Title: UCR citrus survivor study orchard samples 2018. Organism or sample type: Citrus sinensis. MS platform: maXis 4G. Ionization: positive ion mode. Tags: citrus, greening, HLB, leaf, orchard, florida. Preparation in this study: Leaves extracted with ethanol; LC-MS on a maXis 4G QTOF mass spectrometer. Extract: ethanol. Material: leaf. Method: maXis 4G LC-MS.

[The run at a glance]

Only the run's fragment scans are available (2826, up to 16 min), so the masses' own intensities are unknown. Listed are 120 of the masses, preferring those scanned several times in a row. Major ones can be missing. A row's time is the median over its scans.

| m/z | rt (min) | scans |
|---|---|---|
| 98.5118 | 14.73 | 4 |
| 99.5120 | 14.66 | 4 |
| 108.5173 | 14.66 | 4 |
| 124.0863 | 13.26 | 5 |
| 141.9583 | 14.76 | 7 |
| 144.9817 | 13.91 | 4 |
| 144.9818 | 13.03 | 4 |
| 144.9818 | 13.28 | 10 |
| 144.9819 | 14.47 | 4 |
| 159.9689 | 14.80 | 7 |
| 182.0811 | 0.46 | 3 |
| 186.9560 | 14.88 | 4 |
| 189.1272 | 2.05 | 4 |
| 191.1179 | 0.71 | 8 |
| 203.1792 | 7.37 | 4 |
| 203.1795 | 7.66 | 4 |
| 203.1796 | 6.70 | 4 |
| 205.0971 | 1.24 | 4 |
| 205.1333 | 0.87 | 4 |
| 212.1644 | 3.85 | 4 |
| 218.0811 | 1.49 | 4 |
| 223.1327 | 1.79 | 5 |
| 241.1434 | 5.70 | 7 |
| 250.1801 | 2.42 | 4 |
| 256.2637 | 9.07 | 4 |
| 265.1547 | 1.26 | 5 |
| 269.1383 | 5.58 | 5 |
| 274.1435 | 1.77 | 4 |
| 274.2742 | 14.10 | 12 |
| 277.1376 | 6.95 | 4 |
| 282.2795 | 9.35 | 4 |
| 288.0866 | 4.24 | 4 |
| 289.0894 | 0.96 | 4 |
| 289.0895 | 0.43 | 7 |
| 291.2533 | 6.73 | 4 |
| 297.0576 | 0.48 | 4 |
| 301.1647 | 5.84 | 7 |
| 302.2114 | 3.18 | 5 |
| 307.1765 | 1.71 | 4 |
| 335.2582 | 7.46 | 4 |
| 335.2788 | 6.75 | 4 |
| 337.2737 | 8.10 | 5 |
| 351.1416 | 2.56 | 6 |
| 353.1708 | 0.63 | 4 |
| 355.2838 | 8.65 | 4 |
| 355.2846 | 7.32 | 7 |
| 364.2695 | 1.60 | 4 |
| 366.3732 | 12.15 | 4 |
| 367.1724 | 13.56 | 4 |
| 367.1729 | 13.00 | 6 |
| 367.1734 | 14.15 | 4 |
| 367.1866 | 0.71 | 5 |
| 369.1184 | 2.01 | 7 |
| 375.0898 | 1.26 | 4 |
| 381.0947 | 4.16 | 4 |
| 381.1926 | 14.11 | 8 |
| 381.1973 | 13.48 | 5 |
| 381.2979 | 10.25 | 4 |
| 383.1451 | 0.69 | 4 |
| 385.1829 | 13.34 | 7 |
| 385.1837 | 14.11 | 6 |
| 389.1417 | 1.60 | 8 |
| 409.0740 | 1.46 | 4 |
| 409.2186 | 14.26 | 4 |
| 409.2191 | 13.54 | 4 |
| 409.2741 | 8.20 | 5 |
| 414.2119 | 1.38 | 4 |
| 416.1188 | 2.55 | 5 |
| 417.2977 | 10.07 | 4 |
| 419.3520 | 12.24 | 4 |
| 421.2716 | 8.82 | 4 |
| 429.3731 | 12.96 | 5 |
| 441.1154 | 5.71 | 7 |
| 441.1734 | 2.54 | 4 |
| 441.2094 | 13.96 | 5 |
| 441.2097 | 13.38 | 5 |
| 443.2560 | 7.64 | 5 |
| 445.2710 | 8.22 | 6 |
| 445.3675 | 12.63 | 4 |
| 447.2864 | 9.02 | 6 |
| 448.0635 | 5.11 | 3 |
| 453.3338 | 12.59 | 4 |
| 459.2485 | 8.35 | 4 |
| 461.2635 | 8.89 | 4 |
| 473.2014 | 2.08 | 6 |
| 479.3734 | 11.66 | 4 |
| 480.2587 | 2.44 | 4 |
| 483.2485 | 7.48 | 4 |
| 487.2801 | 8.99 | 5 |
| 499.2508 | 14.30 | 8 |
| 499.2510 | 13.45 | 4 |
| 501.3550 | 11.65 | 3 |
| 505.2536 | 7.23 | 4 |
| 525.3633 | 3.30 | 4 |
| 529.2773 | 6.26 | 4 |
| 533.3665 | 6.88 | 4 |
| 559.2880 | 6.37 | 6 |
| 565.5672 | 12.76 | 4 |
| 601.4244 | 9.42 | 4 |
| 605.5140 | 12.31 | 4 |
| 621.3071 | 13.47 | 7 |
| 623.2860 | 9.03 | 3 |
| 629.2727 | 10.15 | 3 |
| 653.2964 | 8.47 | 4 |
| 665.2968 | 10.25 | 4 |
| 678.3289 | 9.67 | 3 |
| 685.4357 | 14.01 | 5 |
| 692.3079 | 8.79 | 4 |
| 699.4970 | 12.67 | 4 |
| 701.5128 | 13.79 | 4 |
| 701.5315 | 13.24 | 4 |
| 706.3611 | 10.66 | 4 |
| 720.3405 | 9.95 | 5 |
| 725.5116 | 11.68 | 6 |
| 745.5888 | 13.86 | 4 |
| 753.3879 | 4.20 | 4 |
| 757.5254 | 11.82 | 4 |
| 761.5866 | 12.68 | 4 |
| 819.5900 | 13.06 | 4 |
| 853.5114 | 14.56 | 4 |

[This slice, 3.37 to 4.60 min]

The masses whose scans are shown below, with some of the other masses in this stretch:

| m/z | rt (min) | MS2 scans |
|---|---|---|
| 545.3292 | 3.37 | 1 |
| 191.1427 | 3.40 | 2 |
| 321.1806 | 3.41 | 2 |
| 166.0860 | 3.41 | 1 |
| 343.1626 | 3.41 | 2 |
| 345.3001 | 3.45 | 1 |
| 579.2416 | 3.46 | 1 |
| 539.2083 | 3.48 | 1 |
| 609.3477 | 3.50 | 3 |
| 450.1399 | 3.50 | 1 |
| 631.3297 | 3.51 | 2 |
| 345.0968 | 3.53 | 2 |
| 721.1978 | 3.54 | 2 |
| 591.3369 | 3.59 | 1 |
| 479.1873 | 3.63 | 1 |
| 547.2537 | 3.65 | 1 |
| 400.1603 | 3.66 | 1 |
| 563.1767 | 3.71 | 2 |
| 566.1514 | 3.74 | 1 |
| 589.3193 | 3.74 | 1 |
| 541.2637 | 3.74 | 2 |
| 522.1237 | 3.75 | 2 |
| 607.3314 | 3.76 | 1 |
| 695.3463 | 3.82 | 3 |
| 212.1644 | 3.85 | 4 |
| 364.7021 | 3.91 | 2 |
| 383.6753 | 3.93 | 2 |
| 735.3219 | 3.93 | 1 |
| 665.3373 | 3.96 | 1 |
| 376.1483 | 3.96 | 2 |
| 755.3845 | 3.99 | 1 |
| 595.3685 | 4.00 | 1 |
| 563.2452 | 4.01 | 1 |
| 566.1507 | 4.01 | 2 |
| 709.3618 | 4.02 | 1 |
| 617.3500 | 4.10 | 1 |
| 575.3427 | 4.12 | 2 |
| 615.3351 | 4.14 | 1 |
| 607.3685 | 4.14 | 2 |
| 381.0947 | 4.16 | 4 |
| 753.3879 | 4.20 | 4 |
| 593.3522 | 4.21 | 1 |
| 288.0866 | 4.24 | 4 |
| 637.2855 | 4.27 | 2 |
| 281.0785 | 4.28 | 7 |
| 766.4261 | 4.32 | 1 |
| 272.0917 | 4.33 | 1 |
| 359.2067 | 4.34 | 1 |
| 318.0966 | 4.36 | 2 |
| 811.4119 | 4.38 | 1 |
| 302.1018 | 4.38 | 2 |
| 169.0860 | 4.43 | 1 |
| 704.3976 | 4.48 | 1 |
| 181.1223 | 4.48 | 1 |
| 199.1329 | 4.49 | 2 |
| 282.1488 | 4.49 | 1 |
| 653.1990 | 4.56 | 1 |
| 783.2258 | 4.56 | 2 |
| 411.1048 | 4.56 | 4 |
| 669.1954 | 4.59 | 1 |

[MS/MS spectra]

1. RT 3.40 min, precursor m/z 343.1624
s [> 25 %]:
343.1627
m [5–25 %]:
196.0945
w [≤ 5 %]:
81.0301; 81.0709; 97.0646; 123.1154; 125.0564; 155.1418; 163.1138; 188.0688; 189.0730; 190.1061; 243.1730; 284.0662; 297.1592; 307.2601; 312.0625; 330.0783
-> Ion C17H24N2NaO4+, likely [M+Na]+ of C17H24N2O4; structure open.
Fragment ions: 343.1627 = C17H24N2NaO4+ precursor; 196.0945 = C8H15NNaO3+; 190.1061 = C8H16NO4+; 188.0688 = C9H11NNaO2+; 155.1418 = C10H19O+; 97.0646 = C6H9O+
Candidates for C17H24N2O4 [M+Na]+, with the chance of each: CC(=O)NC(CC(C)C)C(=O)NC(Cc1ccccc1)C(=O)O 0.13; CC(NC(=O)C(C)(C)C)C(=O)NC(Cc1ccccc1)C(=O)O 0.04; other 0.83

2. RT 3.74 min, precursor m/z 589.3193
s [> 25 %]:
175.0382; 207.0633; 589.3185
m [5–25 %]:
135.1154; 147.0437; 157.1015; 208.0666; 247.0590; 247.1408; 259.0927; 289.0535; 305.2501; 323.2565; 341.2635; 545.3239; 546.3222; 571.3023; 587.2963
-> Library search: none. No confident formula.

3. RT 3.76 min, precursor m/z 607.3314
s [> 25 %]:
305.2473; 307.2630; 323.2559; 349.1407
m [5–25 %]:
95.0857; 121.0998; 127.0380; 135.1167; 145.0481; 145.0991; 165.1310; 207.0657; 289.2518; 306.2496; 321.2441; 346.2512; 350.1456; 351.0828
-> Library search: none. No confident formula. Low-mass fragments fit 135.1167 C10H15+, 95.0857 C7H11+.

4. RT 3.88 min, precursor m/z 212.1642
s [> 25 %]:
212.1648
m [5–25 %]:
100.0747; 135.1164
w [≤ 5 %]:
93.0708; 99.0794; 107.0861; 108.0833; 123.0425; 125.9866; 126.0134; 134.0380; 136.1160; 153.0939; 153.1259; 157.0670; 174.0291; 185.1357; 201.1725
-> Ion formula C12H22NO2+; adduct and structure open.
Fragment ions: 212.1648 = C12H22NO2+ precursor; 135.1164 = C10H15+ loss of C2H7NO2; 107.0861 = C8H11+; 100.0747 = C5H10NO+; 99.0794 = C6H11O+

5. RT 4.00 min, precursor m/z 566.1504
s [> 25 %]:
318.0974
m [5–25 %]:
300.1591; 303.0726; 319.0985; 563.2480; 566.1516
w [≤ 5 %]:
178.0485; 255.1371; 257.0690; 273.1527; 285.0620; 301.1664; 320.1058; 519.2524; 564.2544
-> Best ion formula, uncertain: C25H28NO14+.
Fragment ions: 566.1516 = C25H28NO14+ precursor; 318.0974 = C16H16NO6+; 303.0726 = C15H13NO6+•; 300.1591 = C18H22NO3+

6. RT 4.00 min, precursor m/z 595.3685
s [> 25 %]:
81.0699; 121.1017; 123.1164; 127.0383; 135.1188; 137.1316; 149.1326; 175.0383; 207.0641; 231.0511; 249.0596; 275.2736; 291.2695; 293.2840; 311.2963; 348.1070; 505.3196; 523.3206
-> Ion C29H55O12+, likely [M+H]+ of C29H54O12; structure open.
Fragment ions: 293.2840 = C20H37O+; 275.2736 = C20H35+; 249.0596 = C9H13O8+; 207.0641 = C11H11O4+; 175.0383 = C10H7O3+; 149.1326 = C11H17+; 137.1316 = C10H17+; 127.0383 = C6H7O3+; 123.1164 = C9H15+; 121.1017 = C9H13+; 81.0699 = C6H9+

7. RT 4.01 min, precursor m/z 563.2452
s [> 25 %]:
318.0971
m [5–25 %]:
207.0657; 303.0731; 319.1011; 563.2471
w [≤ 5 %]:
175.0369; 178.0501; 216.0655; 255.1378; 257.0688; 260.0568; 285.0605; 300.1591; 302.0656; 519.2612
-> Best ion formula, uncertain: C27H40NaO11+. This ion alone may not settle the call.

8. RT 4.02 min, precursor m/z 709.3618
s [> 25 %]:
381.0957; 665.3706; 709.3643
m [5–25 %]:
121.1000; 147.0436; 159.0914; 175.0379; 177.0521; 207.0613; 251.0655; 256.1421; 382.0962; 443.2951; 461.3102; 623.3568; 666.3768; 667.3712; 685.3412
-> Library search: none. No confident formula. Losses from the precursor: CO2 to 665.3706. Low-mass fragments fit 159.0914 C10H11N2+.

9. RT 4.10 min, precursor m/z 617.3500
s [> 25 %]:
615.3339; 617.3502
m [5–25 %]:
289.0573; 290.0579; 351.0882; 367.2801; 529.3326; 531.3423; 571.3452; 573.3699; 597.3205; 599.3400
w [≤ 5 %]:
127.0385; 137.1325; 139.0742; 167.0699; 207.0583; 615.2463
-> Ion formula C29H54NaO12+; adduct and structure open. This ion alone may not settle the call.

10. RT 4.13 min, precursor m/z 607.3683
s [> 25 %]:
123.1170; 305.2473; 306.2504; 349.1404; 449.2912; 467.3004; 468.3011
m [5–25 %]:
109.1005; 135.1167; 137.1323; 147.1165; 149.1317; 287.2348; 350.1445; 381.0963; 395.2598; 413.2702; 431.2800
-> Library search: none. No confident formula. Low-mass fragments fit 149.1317 C11H17+, 147.1165 C11H15+, 137.1323 C10H17+, 135.1167 C10H15+, 123.1170 C9H15+, 109.1005 C8H13+.

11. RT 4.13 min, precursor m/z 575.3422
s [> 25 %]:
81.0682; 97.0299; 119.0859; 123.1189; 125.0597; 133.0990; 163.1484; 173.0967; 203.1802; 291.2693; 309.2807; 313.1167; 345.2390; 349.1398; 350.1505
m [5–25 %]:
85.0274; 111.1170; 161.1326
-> Best ion formula, uncertain: C29H51O11+. This scan alone may not settle the call.

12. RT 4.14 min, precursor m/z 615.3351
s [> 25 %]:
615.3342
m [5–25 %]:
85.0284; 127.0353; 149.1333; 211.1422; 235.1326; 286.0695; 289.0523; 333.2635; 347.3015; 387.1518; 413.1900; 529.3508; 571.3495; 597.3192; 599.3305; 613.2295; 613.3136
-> Best ion formula, uncertain: C29H52NaO12+. This ion alone may not settle the call.

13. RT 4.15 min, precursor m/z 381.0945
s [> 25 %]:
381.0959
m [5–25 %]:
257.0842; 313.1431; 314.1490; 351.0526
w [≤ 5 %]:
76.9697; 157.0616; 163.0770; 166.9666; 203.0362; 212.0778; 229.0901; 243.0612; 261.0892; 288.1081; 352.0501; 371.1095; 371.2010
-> Best ion formula, uncertain: C19H18NaO7+. This scan alone may not settle the call.

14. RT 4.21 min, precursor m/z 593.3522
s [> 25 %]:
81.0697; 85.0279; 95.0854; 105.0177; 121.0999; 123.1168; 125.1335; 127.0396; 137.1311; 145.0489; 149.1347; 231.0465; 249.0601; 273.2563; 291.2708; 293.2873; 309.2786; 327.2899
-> Ion C29H53O12+, likely [M+H]+ of C29H52O12; structure open.

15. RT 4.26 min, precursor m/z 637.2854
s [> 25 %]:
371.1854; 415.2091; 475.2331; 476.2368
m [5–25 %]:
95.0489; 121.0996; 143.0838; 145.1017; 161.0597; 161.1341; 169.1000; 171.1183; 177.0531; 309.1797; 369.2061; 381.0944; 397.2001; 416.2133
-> Best ion formula, uncertain: C32H45O13+. This ion alone may not settle the call.
Fragment ions: 475.2331 = C26H35O8+; 397.2001 = C24H29O5+; 371.1854 = C22H27O5+; 369.2061 = C23H29O4+; 169.1000 = C13H13+; 161.0597 = C10H9O2+; 145.1017 = C11H13+; 95.0489 = C6H7O+

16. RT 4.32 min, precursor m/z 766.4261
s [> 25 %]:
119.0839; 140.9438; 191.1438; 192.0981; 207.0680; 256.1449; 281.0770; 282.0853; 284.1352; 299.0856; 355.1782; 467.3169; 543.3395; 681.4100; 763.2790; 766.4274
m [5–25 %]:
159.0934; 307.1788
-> Ion C38H56N9O8+, likely [M+H]+ of C38H55N9O8; structure open. This scan alone may not settle the call.
Fragment ions: 766.4274 = C38H56N9O8+ precursor; 307.1788 = C18H21N5+•; 282.0853 = C13H10N6O2+•; 256.1449 = C15H18N3O+; 207.0680 = C14H9NO+•

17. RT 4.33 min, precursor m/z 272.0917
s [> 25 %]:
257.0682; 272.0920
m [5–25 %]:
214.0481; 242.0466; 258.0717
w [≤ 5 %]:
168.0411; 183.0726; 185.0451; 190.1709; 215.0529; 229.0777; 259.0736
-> Ion C15H14NO4+, likely [M+H]+ of C15H13NO4; structure open. This scan alone may not settle the call.
Fragment ions: 272.0920 = C15H14NO4+ precursor; 257.0682 = C14H11NO4+•

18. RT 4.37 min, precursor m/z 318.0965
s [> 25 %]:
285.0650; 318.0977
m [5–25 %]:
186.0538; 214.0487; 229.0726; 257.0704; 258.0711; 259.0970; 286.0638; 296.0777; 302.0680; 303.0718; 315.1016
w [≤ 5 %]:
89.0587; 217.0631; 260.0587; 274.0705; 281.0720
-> Best ion formula, uncertain: C16H16NO6+.

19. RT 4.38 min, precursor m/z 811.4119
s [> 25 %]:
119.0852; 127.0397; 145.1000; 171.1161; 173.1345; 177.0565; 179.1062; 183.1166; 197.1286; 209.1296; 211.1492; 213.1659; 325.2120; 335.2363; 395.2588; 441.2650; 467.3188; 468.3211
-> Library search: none. No confident formula. Low-mass fragments fit 171.1161 C13H15+, 119.0852 C9H11+.

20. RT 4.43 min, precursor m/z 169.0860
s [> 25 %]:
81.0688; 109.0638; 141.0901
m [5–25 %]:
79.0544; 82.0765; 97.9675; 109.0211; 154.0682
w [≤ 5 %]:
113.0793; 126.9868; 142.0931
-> Ion formula C9H13O3+; adduct and structure open. This scan alone may not settle the call.
Fragment ions: 141.0901 = C8H13O2+ loss of CO; 109.0638 = C7H9O+ loss of C2H4O2; 81.0688 = C6H9+ loss of C3H4O3; 79.0544 = C6H7+ loss of C3H6O3

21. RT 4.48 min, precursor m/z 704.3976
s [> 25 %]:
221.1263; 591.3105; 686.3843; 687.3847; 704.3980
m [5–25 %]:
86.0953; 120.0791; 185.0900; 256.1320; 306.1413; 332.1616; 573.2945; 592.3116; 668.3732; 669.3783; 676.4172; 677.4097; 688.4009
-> Ion C34H54N7O9+, likely [M+H]+ of C34H53N7O9; structure open. Likely class: Carboxylic acids and derivatives.
Fragment ions: 704.3980 = C34H54N7O9+ precursor; 686.3843 = C34H52N7O8+ loss of H2O; 573.2945 = C32H39N5O5+•; 332.1616 = C18H18N7+; 256.1320 = C16H18NO2+; 185.0900 = C6H11N5O2+•; 86.0953 = C5H12N+

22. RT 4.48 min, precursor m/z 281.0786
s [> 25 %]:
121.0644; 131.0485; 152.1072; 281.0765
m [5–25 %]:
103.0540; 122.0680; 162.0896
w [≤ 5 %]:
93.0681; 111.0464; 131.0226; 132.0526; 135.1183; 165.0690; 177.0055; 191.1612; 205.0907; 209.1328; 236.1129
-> Ion C15H14NaO4+, likely [M+Na]+ of C15H14O4; structure open. This scan alone may not settle the call.
Fragment ions: 281.0765 = C15H14NaO4+ precursor; 131.0485 = C9H7O+; 121.0644 = C8H9O+; 103.0540 = C8H7+

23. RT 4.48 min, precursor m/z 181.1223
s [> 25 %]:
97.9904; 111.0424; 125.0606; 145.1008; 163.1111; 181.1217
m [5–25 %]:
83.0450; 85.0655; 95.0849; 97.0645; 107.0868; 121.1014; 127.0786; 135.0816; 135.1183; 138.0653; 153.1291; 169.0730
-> Ion C11H17O2+, likely [M+H]+ of C11H16O2; structure open.

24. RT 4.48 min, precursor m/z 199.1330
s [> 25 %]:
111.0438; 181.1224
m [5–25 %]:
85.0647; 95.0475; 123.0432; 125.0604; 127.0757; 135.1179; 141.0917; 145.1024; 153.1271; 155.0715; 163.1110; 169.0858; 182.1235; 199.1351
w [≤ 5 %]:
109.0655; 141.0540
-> Ion C11H19O3+, likely [M+H]+ of C11H18O3; structure open. This scan alone may not settle the call.
Fragment ions: 181.1224 = C11H17O2+ loss of H2O; 169.0858 = C9H13O3+ loss of C2H6; 163.1110 = C11H15O+ loss of 2 H2O; 153.1271 = C10H17O+ loss of CH2O2; 141.0917 = C8H13O2+ loss of C3H6O; 141.0540 = C7H9O3+ loss of C4H10; 127.0757 = C7H11O2+ loss of C4H8O; 125.0604 = C7H9O2+ loss of C4H10O; 111.0438 = C6H7O2+ loss of C5H12O; 109.0655 = C7H9O+ loss of C4H10O2; 85.0647 = C5H9O+

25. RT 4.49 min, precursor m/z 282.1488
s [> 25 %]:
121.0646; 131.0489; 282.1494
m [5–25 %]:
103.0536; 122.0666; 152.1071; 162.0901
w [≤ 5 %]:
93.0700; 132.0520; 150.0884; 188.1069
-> Ion C18H20NO2+, likely [M+H]+ of C18H19NO2; structure open. Likely class: Cinnamic acids and derivatives.
Fragment ions: 282.1494 = C18H20NO2+ precursor; 162.0901 = C10H12NO+; 152.1071 = C9H14NO+; 131.0489 = C9H7O+; 121.0646 = C8H9O+; 103.0536 = C8H7+
Candidates for C18H19NO2 [M+H]+, with the chance of each: CN(CCc1ccc(O)cc1)C(=O)C=Cc1ccccc1 (in silico) 0.20; other 0.80

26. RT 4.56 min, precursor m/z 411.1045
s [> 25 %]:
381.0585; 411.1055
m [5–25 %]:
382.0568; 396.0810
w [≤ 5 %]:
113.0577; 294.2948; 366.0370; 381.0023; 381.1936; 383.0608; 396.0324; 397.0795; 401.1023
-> Ion C20H20NaO8+, likely [M+Na]+ of C20H20O8; structure open. Likely class: Flavonoids.
Fragment ions: 411.1055 = C20H20NaO8+ precursor; 396.0810 = C19H17NaO8+•; 381.0585 = C18H14NaO8+ loss of C2H6

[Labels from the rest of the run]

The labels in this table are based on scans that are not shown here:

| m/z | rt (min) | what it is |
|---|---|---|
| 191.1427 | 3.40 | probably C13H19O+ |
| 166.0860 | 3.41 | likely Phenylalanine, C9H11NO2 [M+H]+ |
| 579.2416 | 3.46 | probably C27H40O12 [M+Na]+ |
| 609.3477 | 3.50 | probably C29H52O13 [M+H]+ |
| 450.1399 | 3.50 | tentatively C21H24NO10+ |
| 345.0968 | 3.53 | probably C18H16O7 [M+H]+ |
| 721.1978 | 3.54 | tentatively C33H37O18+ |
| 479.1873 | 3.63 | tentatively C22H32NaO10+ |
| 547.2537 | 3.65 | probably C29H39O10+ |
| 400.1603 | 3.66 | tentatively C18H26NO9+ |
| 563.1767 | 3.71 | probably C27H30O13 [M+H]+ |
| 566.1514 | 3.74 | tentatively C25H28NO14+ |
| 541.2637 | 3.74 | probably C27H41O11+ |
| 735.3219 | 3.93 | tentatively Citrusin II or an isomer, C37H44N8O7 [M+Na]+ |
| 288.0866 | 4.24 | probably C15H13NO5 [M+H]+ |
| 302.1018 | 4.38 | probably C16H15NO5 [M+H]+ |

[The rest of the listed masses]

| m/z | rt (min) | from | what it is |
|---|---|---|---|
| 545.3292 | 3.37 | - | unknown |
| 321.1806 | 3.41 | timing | probably [M+H]+ of the molecule that gives 343.1626 (C17H24N2O4) |
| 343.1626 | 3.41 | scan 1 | probably C17H24N2O4 [M+Na]+ |
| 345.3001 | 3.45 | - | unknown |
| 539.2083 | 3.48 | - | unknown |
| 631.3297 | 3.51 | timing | probably [M+Na]+ of the molecule that gives 609.3477 (C29H52O13) |
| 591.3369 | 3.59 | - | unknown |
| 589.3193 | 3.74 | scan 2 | unknown |
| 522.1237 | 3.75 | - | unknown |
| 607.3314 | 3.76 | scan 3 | unknown |
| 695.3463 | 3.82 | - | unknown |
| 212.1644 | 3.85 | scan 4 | C12H22NO2+ |
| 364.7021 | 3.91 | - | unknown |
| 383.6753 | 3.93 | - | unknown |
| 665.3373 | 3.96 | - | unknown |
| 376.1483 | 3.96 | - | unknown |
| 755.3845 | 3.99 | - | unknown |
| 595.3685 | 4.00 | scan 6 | probably C29H54O12 [M+H]+ |
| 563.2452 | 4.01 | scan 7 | tentatively C27H40NaO11+ |
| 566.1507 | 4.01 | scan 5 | tentatively C25H28NO14+ |
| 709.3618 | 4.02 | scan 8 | unknown |
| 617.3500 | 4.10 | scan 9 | probably C29H54NaO12+ |
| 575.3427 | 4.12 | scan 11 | tentatively C29H51O11+ |
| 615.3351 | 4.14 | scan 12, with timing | probably [M+Na]+ of the molecule that gives 593.3522 (C29H52O12) |
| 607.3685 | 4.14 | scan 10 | unknown |
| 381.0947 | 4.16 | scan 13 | tentatively C19H18NaO7+ |
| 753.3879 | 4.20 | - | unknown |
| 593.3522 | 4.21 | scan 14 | probably C29H52O12 [M+H]+ |
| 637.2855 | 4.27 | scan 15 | tentatively C32H45O13+ |
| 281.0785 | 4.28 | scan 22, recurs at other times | probably C15H14O4 [M+Na]+ (perhaps background, or a peak's tail) |
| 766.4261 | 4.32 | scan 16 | probably C38H55N9O8 [M+H]+ |
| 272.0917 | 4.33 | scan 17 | probably C15H13NO4 [M+H]+ |
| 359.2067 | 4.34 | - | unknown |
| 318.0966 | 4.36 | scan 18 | tentatively C16H16NO6+ |
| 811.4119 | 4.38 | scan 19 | unknown |
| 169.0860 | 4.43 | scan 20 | probably C9H13O3+ |
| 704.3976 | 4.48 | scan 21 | probably C34H53N7O9 [M+H]+ |
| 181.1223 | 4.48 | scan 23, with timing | probably [M+H-H2O]+ of the molecule that gives 199.1329 (C11H18O3) |
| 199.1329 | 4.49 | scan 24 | probably C11H18O3 [M+H]+ |
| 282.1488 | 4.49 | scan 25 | probably C18H19NO2 [M+H]+ |
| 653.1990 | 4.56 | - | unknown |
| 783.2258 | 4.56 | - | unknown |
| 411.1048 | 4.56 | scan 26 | probably C20H20O8 [M+Na]+ |
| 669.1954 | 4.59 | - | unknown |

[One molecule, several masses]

- At 3.41 min, 2 masses probably come from one molecule, C17H24N2O4: 343.1626 [M+Na]+ and 321.1806 [M+H]+.
- At 3.50 min, 2 masses probably come from one molecule, C29H52O13: 609.3477 [M+H]+ and 631.3297 [M+Na]+.
- At 4.21 min, 2 masses probably come from one molecule, C29H52O12: 593.3522 [M+H]+ and 615.3351 [M+Na]+.
- At 4.49 min, 2 masses probably come from one molecule, C11H18O3: 199.1329 [M+H]+ and 181.1223 [M+H-H2O]+.